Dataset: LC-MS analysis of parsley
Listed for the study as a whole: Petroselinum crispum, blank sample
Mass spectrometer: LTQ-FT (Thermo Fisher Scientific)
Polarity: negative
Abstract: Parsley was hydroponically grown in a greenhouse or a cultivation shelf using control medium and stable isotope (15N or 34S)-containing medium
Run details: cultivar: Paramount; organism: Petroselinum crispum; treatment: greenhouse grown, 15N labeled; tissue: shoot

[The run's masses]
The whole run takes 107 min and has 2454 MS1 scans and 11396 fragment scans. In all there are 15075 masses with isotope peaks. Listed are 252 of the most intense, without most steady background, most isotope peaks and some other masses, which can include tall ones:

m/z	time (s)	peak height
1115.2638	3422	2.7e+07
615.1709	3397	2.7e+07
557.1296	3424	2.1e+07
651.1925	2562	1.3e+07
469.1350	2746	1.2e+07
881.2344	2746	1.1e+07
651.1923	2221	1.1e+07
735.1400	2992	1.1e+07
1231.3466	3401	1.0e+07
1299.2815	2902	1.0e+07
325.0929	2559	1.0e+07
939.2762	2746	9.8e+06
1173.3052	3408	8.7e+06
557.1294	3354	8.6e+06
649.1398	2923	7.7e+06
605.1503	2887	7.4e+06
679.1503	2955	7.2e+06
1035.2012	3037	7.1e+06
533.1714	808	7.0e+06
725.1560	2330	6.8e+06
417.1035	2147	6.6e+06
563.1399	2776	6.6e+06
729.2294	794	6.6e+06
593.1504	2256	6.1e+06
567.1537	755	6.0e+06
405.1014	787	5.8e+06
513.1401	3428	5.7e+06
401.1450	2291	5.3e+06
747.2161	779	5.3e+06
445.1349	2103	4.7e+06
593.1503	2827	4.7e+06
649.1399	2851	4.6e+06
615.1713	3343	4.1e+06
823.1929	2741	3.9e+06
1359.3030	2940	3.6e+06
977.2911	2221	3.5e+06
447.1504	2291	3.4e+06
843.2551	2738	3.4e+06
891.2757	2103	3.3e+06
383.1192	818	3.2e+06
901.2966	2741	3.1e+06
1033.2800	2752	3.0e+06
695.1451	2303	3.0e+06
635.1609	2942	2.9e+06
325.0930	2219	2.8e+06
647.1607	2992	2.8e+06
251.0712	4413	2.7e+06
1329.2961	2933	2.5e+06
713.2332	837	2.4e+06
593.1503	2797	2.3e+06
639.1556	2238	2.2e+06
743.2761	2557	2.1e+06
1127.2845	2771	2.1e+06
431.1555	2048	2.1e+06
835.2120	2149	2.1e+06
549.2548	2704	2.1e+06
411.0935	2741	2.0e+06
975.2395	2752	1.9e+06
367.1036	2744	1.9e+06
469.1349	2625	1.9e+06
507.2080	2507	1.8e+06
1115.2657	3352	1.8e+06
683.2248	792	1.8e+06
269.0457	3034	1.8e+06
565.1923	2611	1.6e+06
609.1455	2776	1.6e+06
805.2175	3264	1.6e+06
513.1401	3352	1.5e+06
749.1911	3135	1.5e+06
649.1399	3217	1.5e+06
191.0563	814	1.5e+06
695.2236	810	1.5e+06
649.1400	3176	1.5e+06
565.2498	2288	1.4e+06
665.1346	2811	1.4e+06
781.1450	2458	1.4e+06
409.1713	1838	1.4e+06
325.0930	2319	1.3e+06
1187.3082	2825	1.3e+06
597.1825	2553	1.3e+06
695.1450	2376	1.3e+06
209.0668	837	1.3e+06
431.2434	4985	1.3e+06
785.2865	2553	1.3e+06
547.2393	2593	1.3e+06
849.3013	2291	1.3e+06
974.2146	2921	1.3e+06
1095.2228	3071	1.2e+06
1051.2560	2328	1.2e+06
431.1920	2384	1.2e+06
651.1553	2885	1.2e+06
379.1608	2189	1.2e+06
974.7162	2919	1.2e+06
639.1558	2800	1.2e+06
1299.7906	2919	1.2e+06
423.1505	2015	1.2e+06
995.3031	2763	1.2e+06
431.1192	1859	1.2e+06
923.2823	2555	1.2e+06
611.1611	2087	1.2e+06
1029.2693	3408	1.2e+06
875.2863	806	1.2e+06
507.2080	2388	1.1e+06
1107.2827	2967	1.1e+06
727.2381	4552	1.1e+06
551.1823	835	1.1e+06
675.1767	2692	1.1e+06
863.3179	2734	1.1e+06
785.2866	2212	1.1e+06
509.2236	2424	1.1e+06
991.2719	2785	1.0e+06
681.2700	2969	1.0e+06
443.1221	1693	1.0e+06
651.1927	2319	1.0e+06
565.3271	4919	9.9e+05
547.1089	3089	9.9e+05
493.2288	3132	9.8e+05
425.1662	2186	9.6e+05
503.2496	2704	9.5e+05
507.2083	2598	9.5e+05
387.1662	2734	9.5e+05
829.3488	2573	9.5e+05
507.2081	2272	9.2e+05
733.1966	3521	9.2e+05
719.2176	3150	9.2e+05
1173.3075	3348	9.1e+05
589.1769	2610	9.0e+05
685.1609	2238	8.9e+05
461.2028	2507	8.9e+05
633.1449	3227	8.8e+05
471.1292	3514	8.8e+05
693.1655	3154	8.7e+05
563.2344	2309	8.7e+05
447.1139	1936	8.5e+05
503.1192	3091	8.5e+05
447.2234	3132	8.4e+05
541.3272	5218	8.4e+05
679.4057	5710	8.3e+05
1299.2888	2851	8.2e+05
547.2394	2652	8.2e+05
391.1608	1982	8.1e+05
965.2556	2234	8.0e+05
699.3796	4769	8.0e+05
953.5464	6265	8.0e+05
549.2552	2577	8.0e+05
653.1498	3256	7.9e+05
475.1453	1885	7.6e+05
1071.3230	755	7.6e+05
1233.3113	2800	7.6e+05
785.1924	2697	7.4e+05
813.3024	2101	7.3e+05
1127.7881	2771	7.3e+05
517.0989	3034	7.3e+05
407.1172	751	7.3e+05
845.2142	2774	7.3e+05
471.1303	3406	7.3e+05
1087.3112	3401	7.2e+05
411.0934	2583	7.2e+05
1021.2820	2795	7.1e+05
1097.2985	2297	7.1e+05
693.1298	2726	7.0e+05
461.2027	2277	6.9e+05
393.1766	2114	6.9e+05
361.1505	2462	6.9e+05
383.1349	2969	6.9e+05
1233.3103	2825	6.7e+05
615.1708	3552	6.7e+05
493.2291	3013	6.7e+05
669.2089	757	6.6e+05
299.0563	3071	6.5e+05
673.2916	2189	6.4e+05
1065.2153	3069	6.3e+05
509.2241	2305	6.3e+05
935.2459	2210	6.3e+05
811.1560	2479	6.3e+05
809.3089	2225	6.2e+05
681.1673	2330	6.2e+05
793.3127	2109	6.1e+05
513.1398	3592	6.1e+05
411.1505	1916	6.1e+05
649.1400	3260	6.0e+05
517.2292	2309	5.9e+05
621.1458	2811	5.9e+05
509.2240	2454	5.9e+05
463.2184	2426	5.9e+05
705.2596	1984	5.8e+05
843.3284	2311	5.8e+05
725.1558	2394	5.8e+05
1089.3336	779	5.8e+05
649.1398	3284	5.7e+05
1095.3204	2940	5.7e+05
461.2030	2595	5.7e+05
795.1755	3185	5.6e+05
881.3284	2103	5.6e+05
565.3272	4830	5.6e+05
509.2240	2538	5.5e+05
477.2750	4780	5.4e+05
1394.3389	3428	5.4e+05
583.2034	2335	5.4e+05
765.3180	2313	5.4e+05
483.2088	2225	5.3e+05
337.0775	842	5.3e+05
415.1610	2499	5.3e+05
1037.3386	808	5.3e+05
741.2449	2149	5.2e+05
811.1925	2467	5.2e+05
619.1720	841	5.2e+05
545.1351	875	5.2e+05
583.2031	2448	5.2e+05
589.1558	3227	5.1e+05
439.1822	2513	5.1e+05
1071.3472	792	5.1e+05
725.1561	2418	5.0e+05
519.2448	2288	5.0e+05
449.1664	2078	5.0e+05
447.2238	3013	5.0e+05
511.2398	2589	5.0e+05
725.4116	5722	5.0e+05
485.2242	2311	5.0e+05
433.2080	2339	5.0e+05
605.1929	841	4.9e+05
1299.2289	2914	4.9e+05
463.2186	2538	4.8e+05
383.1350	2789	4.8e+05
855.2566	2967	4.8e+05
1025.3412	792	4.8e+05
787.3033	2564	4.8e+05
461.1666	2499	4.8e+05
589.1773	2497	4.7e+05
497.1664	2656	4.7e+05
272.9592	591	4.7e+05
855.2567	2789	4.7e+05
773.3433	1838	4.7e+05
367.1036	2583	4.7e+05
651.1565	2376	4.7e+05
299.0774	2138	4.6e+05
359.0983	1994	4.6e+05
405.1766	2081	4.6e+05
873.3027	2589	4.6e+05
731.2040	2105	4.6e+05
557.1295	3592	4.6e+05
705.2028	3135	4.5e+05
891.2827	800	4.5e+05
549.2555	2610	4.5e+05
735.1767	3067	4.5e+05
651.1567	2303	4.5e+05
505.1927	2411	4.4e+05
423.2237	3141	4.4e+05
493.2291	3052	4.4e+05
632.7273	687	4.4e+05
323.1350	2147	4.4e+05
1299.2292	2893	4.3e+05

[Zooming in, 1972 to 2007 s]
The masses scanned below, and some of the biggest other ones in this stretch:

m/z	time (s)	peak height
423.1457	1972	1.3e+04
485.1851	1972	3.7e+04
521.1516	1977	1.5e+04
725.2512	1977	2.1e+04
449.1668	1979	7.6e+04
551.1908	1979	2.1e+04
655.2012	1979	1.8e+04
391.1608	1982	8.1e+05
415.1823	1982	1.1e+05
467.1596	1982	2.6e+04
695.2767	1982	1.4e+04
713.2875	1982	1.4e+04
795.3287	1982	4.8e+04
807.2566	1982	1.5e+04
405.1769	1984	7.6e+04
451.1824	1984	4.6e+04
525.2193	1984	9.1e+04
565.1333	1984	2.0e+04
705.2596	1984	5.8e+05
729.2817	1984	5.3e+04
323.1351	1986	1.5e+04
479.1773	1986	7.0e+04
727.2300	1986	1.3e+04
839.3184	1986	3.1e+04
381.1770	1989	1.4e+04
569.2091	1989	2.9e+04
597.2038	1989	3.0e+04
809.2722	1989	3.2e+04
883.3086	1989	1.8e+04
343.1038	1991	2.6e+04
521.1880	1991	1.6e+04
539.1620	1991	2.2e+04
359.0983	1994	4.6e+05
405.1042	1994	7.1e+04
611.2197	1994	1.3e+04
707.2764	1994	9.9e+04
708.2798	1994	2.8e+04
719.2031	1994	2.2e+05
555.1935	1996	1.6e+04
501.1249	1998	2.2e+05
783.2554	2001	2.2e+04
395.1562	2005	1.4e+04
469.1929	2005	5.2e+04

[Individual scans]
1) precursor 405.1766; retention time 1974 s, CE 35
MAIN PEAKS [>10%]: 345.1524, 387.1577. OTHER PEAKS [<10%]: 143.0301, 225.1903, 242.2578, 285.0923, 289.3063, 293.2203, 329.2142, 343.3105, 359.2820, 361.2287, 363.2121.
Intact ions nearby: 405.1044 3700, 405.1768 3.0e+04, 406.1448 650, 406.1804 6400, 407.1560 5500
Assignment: Ion formula probably C18H29O10-.

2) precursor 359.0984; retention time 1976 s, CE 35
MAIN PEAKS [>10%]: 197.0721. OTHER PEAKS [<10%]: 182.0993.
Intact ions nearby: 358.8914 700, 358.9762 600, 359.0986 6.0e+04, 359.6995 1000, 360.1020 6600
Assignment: Composition C15H19O10-; not identified further. A better scan would help confirm this. Much of the strong signal is not assigned to this ion.

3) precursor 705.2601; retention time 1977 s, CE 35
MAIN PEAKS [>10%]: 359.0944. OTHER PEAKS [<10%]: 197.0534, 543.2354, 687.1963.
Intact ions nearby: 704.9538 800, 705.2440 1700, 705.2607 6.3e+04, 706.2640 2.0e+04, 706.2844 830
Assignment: Ion formula probably C31H45O18-. A better scan would help confirm this.

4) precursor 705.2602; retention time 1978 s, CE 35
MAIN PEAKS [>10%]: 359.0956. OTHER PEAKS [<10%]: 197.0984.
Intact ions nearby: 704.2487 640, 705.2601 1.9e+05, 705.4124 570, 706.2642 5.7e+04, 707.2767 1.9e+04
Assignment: Ion formula probably C31H45O18-. A better scan would help confirm this.

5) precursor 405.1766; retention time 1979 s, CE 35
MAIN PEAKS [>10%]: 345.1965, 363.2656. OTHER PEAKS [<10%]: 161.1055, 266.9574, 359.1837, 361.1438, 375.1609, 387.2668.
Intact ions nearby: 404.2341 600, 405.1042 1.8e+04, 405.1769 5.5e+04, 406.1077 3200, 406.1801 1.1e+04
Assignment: Ion formula probably C18H29O10-. A better scan would help confirm this. Much of the strong signal is not assigned to this ion.

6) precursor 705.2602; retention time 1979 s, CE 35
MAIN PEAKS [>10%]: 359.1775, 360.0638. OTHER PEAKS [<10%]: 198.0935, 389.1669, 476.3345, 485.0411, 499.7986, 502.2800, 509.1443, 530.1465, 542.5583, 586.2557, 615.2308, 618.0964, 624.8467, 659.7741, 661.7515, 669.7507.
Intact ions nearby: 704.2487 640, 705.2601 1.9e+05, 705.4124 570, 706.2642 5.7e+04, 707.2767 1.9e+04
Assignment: Ion formula probably C31H45O18-. A better scan would help confirm this.

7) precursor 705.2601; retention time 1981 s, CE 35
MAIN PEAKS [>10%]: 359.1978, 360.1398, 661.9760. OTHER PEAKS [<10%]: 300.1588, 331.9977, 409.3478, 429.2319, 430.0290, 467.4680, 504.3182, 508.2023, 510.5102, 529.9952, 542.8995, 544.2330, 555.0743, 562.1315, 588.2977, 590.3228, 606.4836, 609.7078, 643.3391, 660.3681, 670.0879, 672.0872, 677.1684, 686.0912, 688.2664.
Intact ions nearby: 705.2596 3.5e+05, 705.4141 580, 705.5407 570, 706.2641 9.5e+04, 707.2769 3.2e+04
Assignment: Ion formula probably C31H45O18-. A better scan would help confirm this. Much of the strong signal is not assigned to this ion.

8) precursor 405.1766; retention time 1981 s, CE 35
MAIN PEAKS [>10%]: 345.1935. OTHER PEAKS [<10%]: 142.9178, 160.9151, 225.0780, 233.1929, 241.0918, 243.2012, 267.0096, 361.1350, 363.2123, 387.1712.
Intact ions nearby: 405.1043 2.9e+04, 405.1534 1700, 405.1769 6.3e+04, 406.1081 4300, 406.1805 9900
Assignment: Ion formula probably C18H29O10-. A better scan would help confirm this.

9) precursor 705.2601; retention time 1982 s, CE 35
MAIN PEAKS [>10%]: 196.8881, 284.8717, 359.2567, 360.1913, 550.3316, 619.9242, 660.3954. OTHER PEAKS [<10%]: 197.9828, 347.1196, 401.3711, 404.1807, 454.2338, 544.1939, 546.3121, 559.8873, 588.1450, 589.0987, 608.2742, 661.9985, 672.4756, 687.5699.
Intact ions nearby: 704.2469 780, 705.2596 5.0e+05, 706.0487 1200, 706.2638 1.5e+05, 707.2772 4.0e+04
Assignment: Ion formula probably C31H45O18-. A better scan would help confirm this.

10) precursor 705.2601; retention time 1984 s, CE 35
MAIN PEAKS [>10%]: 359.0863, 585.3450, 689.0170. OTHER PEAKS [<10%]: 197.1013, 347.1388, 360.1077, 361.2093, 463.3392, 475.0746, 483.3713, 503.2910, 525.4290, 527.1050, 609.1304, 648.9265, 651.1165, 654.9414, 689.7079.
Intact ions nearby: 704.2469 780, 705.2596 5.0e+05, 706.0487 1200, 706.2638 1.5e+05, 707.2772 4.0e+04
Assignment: Ion formula probably C31H45O18-. A better scan would help confirm this.

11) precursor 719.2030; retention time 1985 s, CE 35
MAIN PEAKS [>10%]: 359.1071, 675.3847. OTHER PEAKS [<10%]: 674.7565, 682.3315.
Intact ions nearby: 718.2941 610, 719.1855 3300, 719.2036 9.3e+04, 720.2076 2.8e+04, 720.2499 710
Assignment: Candidate ion formulas, none certain: C30H39O20- 0.50. If right, neutral C30H40O20, [M-H]-. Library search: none.

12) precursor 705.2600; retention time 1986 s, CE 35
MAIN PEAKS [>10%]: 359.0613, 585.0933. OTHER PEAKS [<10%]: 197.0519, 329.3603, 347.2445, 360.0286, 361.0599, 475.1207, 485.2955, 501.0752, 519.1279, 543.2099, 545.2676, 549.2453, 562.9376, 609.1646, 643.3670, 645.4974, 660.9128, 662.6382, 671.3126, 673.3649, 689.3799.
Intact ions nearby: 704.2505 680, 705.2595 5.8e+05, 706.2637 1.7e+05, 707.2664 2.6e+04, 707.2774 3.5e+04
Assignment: Ion formula probably C31H45O18-. A better scan would help confirm this.
Fragment ions: 609.1646: C24H33O18- | 501.0752: C16H21O18- | 359.0613: C14H15O11- | 347.2445: C18H35O6-

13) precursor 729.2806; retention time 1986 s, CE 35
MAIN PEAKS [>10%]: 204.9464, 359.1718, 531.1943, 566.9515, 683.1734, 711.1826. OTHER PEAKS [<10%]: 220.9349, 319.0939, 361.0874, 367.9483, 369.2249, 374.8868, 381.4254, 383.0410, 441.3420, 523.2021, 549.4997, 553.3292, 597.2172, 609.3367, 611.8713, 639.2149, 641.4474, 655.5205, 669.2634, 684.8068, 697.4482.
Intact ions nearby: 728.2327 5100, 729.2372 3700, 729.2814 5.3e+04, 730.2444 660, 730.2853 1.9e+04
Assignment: Best formula C37H49BrF2N4O4 as [M-H]-; not identified further.
Fragment ions: 669.2634: C35H44BrF2N4O2- | 204.9464: C7H4BrF2-

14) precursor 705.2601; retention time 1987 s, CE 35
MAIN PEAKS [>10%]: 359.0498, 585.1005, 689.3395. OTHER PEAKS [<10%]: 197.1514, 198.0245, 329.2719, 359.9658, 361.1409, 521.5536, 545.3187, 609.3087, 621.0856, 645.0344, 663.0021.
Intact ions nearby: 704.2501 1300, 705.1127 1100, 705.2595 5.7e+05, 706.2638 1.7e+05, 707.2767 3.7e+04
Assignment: Ion formula probably C31H45O18-. A better scan would help confirm this.

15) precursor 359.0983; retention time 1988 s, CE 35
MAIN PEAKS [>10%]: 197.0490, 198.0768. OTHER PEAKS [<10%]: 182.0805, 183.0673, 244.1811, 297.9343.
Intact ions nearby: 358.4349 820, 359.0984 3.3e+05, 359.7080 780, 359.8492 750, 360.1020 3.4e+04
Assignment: Composition C15H19O10-; not identified further. A better scan would help confirm this. Much of the strong signal is not assigned to this ion.

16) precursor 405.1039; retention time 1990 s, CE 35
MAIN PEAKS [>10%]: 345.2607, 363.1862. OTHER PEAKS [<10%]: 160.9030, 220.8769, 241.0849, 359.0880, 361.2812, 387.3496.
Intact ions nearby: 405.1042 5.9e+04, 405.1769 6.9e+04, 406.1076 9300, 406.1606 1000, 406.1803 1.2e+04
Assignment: Ion formula probably C16H21O12-. Another ion of the same compound would help confirm this. Much of the strong signal is not assigned to this ion. The spectrum may be mixed.

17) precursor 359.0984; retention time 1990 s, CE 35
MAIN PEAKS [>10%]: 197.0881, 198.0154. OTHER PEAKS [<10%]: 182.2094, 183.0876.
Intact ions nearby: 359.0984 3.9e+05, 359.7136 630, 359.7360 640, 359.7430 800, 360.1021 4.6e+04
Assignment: Composition C15H19O10-; not identified further. A better scan would help confirm this.

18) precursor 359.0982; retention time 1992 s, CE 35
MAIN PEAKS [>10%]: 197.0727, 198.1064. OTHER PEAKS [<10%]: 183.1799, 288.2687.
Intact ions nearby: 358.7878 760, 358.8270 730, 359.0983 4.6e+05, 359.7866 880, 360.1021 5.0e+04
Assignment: Candidate ion formulas, none certain: C19H20ClN2OS- 0.42. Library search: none.

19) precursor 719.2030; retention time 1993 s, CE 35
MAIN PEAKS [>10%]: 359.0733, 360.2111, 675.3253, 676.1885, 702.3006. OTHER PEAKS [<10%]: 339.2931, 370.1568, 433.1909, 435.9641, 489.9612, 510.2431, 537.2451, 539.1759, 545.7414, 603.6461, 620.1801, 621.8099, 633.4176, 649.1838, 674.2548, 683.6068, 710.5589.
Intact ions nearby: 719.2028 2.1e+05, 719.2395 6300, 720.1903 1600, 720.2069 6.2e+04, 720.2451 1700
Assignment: Ion formula probably C30H39O20-. A better scan would help confirm this.

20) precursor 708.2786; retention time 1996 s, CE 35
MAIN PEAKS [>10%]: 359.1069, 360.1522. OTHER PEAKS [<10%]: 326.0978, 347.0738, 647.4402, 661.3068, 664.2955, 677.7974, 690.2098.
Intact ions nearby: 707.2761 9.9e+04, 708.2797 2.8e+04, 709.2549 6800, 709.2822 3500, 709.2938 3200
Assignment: Candidate ion formulas, none certain: C27H52NO16P2- 0.31. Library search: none.

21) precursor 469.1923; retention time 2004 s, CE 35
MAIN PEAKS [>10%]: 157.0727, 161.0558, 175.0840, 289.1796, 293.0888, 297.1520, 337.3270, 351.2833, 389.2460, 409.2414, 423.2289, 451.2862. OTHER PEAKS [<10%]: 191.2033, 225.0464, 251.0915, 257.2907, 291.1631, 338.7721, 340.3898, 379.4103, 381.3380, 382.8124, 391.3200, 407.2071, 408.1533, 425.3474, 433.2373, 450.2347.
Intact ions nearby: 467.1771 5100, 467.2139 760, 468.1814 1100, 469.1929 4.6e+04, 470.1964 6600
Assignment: Ion formula probably C19H33O13-. Much of the strong signal is not assigned to this ion.

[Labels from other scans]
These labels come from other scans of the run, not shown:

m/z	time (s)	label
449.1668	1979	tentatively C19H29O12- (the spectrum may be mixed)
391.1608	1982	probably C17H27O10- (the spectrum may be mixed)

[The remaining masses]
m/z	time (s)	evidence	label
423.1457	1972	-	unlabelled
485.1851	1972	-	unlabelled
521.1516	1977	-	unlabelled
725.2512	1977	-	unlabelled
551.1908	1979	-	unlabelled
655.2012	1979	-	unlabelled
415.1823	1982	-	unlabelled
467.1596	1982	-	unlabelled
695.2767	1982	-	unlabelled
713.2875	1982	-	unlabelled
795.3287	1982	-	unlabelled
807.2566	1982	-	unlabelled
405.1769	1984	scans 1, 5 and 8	tentatively C18H29O10-
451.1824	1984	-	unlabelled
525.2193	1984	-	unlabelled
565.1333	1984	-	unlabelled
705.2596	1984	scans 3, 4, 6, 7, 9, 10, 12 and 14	tentatively C31H45O18-
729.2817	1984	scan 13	probably C37H49BrF2N4O4 [M-H]-
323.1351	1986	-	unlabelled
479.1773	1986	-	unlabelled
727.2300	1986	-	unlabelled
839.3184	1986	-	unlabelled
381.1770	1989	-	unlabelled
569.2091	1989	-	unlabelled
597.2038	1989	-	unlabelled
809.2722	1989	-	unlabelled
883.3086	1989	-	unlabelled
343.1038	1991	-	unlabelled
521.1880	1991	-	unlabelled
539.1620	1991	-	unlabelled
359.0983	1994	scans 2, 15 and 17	probably C15H19O10- (the spectrum may be mixed)
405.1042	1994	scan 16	tentatively C16H21O12- (the spectrum may be mixed)
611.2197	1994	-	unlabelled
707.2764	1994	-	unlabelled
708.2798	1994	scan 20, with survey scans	probably an isotope peak of 707.2764
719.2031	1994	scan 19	tentatively C30H39O20-
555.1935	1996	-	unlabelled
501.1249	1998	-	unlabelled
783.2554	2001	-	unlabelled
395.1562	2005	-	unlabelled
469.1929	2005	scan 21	tentatively C19H33O13- (the spectrum may be mixed)